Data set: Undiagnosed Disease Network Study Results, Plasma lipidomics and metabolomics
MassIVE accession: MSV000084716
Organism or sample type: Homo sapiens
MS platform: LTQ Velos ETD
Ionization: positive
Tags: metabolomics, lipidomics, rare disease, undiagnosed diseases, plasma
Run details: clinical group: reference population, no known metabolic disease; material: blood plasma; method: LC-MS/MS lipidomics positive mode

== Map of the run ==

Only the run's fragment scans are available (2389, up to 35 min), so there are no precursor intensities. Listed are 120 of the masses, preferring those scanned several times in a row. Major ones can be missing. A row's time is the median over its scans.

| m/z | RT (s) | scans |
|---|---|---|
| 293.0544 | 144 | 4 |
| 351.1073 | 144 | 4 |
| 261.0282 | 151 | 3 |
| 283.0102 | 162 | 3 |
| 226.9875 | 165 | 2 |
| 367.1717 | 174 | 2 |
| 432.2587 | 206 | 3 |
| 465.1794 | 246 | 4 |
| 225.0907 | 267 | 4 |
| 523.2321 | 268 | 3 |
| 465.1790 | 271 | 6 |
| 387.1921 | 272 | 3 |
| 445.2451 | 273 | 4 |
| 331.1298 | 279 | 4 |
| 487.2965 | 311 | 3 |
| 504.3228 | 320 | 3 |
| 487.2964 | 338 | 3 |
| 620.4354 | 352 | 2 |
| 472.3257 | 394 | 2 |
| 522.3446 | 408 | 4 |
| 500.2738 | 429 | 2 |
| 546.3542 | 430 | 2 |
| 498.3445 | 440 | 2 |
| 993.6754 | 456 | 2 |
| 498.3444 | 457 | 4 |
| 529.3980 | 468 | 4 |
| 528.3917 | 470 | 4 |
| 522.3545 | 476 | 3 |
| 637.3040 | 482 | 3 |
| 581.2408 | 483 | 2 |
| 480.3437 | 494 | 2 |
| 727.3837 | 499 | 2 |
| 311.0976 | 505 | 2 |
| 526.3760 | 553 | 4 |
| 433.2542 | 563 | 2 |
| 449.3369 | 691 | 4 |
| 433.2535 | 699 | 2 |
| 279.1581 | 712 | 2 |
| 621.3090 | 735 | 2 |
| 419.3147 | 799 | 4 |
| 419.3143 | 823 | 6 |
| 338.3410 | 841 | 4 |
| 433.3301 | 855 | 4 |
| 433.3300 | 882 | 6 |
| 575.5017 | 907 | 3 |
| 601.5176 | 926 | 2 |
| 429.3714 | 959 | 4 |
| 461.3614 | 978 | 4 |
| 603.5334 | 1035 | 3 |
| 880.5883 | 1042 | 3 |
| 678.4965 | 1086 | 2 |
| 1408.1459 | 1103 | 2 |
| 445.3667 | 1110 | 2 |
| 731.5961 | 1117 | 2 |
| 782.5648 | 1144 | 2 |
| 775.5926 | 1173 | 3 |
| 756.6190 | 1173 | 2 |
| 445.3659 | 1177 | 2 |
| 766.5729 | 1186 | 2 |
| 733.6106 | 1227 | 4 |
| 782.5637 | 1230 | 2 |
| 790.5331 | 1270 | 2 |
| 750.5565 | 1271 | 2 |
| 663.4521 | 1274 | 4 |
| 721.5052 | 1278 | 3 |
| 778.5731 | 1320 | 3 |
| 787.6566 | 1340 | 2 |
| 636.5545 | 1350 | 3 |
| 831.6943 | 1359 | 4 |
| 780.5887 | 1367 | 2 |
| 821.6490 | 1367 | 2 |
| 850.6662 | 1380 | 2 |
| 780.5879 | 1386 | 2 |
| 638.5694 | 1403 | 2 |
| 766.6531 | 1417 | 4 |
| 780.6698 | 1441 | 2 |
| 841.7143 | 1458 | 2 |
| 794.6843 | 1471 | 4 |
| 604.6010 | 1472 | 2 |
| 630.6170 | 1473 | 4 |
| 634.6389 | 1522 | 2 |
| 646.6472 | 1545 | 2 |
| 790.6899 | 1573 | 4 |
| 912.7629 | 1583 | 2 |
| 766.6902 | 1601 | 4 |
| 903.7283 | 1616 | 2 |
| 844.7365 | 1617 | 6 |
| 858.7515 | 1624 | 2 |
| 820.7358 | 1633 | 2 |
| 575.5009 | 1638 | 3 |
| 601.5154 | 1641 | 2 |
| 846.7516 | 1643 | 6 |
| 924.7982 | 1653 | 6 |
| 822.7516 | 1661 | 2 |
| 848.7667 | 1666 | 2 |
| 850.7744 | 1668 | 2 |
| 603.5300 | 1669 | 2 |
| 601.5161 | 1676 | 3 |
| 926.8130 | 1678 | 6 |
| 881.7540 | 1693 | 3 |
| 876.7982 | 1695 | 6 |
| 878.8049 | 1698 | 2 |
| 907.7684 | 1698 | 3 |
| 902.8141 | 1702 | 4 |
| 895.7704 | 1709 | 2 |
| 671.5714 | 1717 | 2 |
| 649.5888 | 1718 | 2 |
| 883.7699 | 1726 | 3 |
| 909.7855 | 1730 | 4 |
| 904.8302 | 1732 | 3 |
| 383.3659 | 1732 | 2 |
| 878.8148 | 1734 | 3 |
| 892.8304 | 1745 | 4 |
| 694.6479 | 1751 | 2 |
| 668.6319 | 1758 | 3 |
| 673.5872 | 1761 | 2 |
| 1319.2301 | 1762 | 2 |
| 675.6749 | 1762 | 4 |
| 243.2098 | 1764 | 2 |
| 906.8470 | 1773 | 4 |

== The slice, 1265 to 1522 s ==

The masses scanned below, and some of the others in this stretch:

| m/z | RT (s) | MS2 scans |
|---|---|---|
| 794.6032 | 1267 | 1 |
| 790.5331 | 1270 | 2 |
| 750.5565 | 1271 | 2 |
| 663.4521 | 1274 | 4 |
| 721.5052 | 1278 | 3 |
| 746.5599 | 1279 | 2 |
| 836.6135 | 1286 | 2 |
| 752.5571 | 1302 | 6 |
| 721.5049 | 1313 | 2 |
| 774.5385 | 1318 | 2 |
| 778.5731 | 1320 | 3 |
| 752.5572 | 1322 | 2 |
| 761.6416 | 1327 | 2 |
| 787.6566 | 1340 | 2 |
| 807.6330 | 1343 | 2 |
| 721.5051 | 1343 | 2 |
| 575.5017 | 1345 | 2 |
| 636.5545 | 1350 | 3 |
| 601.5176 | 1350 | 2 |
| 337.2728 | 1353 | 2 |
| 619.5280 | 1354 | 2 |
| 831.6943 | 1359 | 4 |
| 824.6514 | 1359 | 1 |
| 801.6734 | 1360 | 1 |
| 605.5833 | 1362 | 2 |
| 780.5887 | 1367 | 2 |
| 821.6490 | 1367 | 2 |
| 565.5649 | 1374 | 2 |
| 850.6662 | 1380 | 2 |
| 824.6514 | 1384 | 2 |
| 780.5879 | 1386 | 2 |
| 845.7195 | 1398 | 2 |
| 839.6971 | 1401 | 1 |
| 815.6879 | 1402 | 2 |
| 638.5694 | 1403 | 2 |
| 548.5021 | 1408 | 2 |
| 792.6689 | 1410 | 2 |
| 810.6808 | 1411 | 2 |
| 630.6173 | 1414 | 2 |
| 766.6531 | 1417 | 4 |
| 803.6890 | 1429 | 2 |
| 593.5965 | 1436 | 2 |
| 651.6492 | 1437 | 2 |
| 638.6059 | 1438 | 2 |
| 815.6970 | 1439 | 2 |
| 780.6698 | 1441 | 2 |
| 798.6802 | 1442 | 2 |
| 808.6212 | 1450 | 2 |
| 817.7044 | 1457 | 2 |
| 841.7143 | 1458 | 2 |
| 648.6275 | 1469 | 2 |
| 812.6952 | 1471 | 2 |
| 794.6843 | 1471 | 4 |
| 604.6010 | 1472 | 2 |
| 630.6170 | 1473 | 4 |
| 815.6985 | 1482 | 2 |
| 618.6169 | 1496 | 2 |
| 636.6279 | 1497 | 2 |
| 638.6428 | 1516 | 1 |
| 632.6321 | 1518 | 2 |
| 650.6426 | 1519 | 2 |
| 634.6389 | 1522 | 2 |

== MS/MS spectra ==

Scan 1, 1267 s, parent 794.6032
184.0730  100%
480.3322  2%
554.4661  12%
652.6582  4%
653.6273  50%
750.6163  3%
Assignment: [M+H]+ of PC O-38:5, C46H84NO7P (rule-based lipid annotation).

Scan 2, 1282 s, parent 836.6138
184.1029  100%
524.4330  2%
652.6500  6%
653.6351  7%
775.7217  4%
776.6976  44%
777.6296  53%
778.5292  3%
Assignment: Best ion formula, uncertain: C48H87NO8P+. A better scan would help confirm this.

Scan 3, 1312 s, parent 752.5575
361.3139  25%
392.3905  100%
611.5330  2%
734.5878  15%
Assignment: Best ion formula, uncertain: C43H79NO7P+.

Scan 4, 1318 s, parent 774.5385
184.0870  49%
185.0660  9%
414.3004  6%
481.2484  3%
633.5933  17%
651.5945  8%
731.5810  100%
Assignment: Best ion formula, uncertain: C43H78NNaO7P+. A better scan would help confirm this. Much of the strong signal is not assigned to this ion.

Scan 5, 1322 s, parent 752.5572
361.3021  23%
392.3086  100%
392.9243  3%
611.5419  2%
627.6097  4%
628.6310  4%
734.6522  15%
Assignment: Probably PE O-38:5, C43H78NO7P, as [M+H]+.

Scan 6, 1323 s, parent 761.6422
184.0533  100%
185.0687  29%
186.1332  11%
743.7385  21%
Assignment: Best ion formula, uncertain: C43H88N2O6P+. The selected precursor is its M+2 isotope peak.

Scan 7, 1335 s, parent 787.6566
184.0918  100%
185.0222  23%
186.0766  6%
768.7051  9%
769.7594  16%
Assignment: Best ion formula, uncertain: C45H90N2O6P+. The selected precursor is its M+2 isotope peak.

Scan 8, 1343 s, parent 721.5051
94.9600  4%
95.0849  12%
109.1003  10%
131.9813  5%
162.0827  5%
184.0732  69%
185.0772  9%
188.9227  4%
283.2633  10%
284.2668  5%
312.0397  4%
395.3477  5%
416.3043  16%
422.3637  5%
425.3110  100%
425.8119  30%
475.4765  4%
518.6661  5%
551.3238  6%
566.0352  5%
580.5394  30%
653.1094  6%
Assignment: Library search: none. No formula scored well. By mass alone: 109.1003 C8H13+, 95.0849 C7H11+.

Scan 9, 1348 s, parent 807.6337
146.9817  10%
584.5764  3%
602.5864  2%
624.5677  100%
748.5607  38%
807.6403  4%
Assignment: Tentatively the lipid SM 40:2;O2 (C45H89N2O6P, [M+Na]+).

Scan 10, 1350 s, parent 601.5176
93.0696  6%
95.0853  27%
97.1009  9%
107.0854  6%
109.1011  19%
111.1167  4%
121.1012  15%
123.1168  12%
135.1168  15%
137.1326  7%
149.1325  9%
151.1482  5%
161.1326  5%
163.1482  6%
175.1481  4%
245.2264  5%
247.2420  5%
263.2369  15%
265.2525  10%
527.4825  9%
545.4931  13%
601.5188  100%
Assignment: Best ion formula, uncertain: C39H69O4+.

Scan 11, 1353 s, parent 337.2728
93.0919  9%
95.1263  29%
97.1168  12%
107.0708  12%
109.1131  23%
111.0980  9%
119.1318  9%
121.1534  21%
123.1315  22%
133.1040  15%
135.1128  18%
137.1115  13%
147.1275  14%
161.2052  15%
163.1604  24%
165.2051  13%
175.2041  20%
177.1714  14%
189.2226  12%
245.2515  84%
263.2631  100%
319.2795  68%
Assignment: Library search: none. No formula scored well. By mass alone: 135.1128 C5H15N2O2+, 107.0708 C4H11O3+.

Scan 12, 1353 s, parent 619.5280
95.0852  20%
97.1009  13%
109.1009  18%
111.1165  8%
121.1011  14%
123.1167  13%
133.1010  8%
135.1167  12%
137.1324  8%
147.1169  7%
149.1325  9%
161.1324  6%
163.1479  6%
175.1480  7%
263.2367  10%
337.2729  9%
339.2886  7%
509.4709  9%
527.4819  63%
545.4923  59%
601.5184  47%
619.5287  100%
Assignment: Ion C39H71O5+, likely [M+H]+ of C39H70O5; structure open.

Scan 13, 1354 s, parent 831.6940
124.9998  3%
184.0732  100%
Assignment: Best ion formula, uncertain: C47H96N2O7P+.

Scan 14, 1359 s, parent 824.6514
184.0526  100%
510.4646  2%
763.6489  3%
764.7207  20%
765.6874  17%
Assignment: Ion C48H91NO7P+, likely [M+H]+ of C48H90NO7P; structure open. A better scan would help confirm this.

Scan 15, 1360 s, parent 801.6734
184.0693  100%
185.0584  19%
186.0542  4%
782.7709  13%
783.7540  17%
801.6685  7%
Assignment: Best ion formula, uncertain: C46H92N2O6P+. The selected precursor is its M+2 isotope peak.

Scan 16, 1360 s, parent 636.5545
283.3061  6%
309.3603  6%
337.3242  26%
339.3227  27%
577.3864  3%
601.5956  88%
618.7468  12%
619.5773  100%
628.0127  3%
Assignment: Comes out with scan 12, and together they fit one molecule, C39H70O5, as [M+H]+ there and [M+NH4]+ here. Without that clue: Likely inorganic or metal-containing ion.

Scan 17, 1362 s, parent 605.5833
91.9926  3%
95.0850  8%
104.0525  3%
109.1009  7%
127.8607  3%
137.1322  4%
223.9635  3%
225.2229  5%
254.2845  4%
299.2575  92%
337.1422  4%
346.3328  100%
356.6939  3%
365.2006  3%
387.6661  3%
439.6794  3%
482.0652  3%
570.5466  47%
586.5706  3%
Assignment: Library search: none. No formula scored well. Mass differences fit H2O + NH3 to 570.5466. By mass alone: 109.1009 C8H13+, 95.0850 C7H11+.

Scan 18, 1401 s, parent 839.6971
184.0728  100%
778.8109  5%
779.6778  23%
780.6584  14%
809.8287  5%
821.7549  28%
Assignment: Lipid: SM 44:3;O2 (C49H95N2O6P, [M+H]+). Only the total of carbons and double bonds is known.

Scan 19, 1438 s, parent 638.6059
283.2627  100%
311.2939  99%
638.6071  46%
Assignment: Ion formula C40H80NO4+; adduct and structure open.

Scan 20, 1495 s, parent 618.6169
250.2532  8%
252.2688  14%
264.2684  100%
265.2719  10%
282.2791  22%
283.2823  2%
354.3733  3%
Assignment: Ion formula C41H80NO2+; adduct and structure open. Likely class: Sphingolipids.

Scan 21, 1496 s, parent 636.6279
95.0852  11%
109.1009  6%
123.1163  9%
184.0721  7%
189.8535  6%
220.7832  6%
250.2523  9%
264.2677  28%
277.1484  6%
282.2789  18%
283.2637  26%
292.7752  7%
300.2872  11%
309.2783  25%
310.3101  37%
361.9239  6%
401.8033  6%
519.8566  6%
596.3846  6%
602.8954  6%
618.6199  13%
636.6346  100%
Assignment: Fragments are those of a ceramide. Mass fits Cer 41:1;O2, C41H81NO3, as [M+H]+. Only the total of carbons and double bonds is known.

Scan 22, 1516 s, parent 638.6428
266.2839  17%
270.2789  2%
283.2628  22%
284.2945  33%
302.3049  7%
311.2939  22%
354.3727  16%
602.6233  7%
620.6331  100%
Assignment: Probably Cer 41:0;O2, C41H83NO3, as [M+H]+.

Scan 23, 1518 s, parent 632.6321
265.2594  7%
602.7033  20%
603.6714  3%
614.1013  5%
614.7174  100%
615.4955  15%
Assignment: Ion formula C42H82NO2+; adduct and structure open. A better scan would help confirm this. Much of the strong signal is not assigned to this ion.

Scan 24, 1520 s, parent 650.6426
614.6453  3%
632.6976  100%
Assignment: Ion formula C42H84NO3+; adduct and structure open. A better scan would help confirm this. Much of the strong signal is not assigned to this ion.

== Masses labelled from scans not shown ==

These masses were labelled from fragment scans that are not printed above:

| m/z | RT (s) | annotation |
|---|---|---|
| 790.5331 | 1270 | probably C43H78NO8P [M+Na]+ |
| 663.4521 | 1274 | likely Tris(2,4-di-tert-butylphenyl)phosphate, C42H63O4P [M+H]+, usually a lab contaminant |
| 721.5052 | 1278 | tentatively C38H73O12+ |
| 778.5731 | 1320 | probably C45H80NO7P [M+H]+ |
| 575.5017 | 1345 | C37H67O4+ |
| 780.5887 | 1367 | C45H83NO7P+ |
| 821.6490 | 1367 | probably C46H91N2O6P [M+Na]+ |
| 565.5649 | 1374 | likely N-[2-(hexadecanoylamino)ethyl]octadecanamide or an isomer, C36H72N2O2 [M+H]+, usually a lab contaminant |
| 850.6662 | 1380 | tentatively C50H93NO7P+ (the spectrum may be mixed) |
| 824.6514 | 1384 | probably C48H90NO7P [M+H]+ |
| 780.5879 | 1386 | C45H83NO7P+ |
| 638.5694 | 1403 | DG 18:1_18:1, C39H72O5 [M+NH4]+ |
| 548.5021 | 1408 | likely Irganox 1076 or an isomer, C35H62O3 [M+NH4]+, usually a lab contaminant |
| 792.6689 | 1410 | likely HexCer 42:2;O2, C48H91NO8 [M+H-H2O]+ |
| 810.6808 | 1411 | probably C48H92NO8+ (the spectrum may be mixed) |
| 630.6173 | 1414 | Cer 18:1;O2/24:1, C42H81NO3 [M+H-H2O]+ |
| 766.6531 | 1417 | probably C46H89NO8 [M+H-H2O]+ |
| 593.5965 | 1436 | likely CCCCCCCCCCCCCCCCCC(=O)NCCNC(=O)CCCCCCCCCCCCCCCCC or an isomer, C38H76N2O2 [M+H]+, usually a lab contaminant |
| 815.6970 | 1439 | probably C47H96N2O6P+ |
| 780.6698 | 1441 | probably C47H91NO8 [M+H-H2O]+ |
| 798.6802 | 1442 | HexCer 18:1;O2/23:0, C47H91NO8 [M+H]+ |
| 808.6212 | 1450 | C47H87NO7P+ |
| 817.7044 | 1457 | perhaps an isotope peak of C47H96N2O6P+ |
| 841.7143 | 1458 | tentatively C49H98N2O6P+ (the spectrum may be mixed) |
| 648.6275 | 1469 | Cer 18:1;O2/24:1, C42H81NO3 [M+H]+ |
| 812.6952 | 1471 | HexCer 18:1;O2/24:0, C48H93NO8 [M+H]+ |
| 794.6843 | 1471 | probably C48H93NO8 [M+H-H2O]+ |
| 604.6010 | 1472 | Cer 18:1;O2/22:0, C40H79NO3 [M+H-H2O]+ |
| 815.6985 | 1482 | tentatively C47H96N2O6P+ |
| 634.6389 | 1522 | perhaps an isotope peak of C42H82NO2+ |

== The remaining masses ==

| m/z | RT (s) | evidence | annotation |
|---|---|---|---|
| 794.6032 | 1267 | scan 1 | PC O-38:5, C46H84NO7P [M+H]+ |
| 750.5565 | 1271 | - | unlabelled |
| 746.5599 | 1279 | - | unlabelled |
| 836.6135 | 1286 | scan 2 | tentatively C48H87NO8P+ |
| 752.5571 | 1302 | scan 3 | tentatively C43H79NO7P+ |
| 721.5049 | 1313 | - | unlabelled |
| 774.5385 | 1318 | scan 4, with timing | probably [M+Na]+ of the molecule that gives 752.5572 (likely PE O-38:5) |
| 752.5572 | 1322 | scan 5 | likely PE O-38:5, C43H78NO7P [M+H]+ |
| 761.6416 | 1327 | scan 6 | perhaps an isotope peak of C43H88N2O6P+ |
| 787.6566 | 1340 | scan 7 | perhaps an isotope peak of C45H90N2O6P+ |
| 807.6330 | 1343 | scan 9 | tentatively SM 40:2;O2, C45H89N2O6P [M+Na]+ |
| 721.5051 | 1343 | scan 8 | unlabelled |
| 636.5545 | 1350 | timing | probably [M+NH4]+ of the molecule that gives 619.5280 (C39H70O5) |
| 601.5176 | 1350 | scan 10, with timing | probably [M+H-H2O]+ of the molecule that gives 619.5280 (C39H70O5) |
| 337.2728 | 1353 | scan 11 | unlabelled |
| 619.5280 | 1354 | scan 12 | probably C39H70O5 [M+H]+ |
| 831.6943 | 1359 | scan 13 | tentatively C47H96N2O7P+ |
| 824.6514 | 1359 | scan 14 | probably C48H90NO7P [M+H]+ |
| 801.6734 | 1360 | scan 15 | perhaps an isotope peak of C46H92N2O6P+ |
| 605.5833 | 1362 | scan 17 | unlabelled |
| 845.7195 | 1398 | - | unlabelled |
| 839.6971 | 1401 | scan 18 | SM 44:3;O2, C49H95N2O6P [M+H]+ |
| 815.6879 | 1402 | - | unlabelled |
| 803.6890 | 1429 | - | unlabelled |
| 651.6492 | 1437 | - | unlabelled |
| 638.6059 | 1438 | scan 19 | C40H80NO4+ |
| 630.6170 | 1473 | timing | probably [M+H-H2O]+ of the molecule that gives 648.6275 (Cer 18:1;O2/24:1) |
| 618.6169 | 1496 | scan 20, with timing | probably [M+H-H2O]+ of the molecule that gives 636.6279 (Cer 41:1;O2) |
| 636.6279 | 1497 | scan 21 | Cer 41:1;O2, C41H81NO3 [M+H]+ |
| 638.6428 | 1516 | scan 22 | likely Cer 41:0;O2, C41H83NO3 [M+H]+ |
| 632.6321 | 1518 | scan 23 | probably C42H82NO2+ (the spectrum may be mixed) |
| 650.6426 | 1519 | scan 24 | probably C42H84NO3+ (the spectrum may be mixed) |

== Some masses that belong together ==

- At 1322 s, 2 masses probably come from one molecule, likely PE O-38:5 (C43H78NO7P): 752.5572 [M+H]+ and 774.5385 [M+Na]+.
- At 1354 s, 3 masses probably come from one molecule, C39H70O5: 619.5280 [M+H]+, 636.5545 [M+NH4]+ and 601.5176 [M+H-H2O]+.
- At 1469 s, 2 masses probably come from one molecule, Cer 18:1;O2/24:1 (C42H81NO3): 648.6275 [M+H]+ and 630.6170 [M+H-H2O]+.
- At 1497 s, 2 masses probably come from one molecule, Cer 41:1;O2 (C41H81NO3): 636.6279 [M+H]+ and 618.6169 [M+H-H2O]+.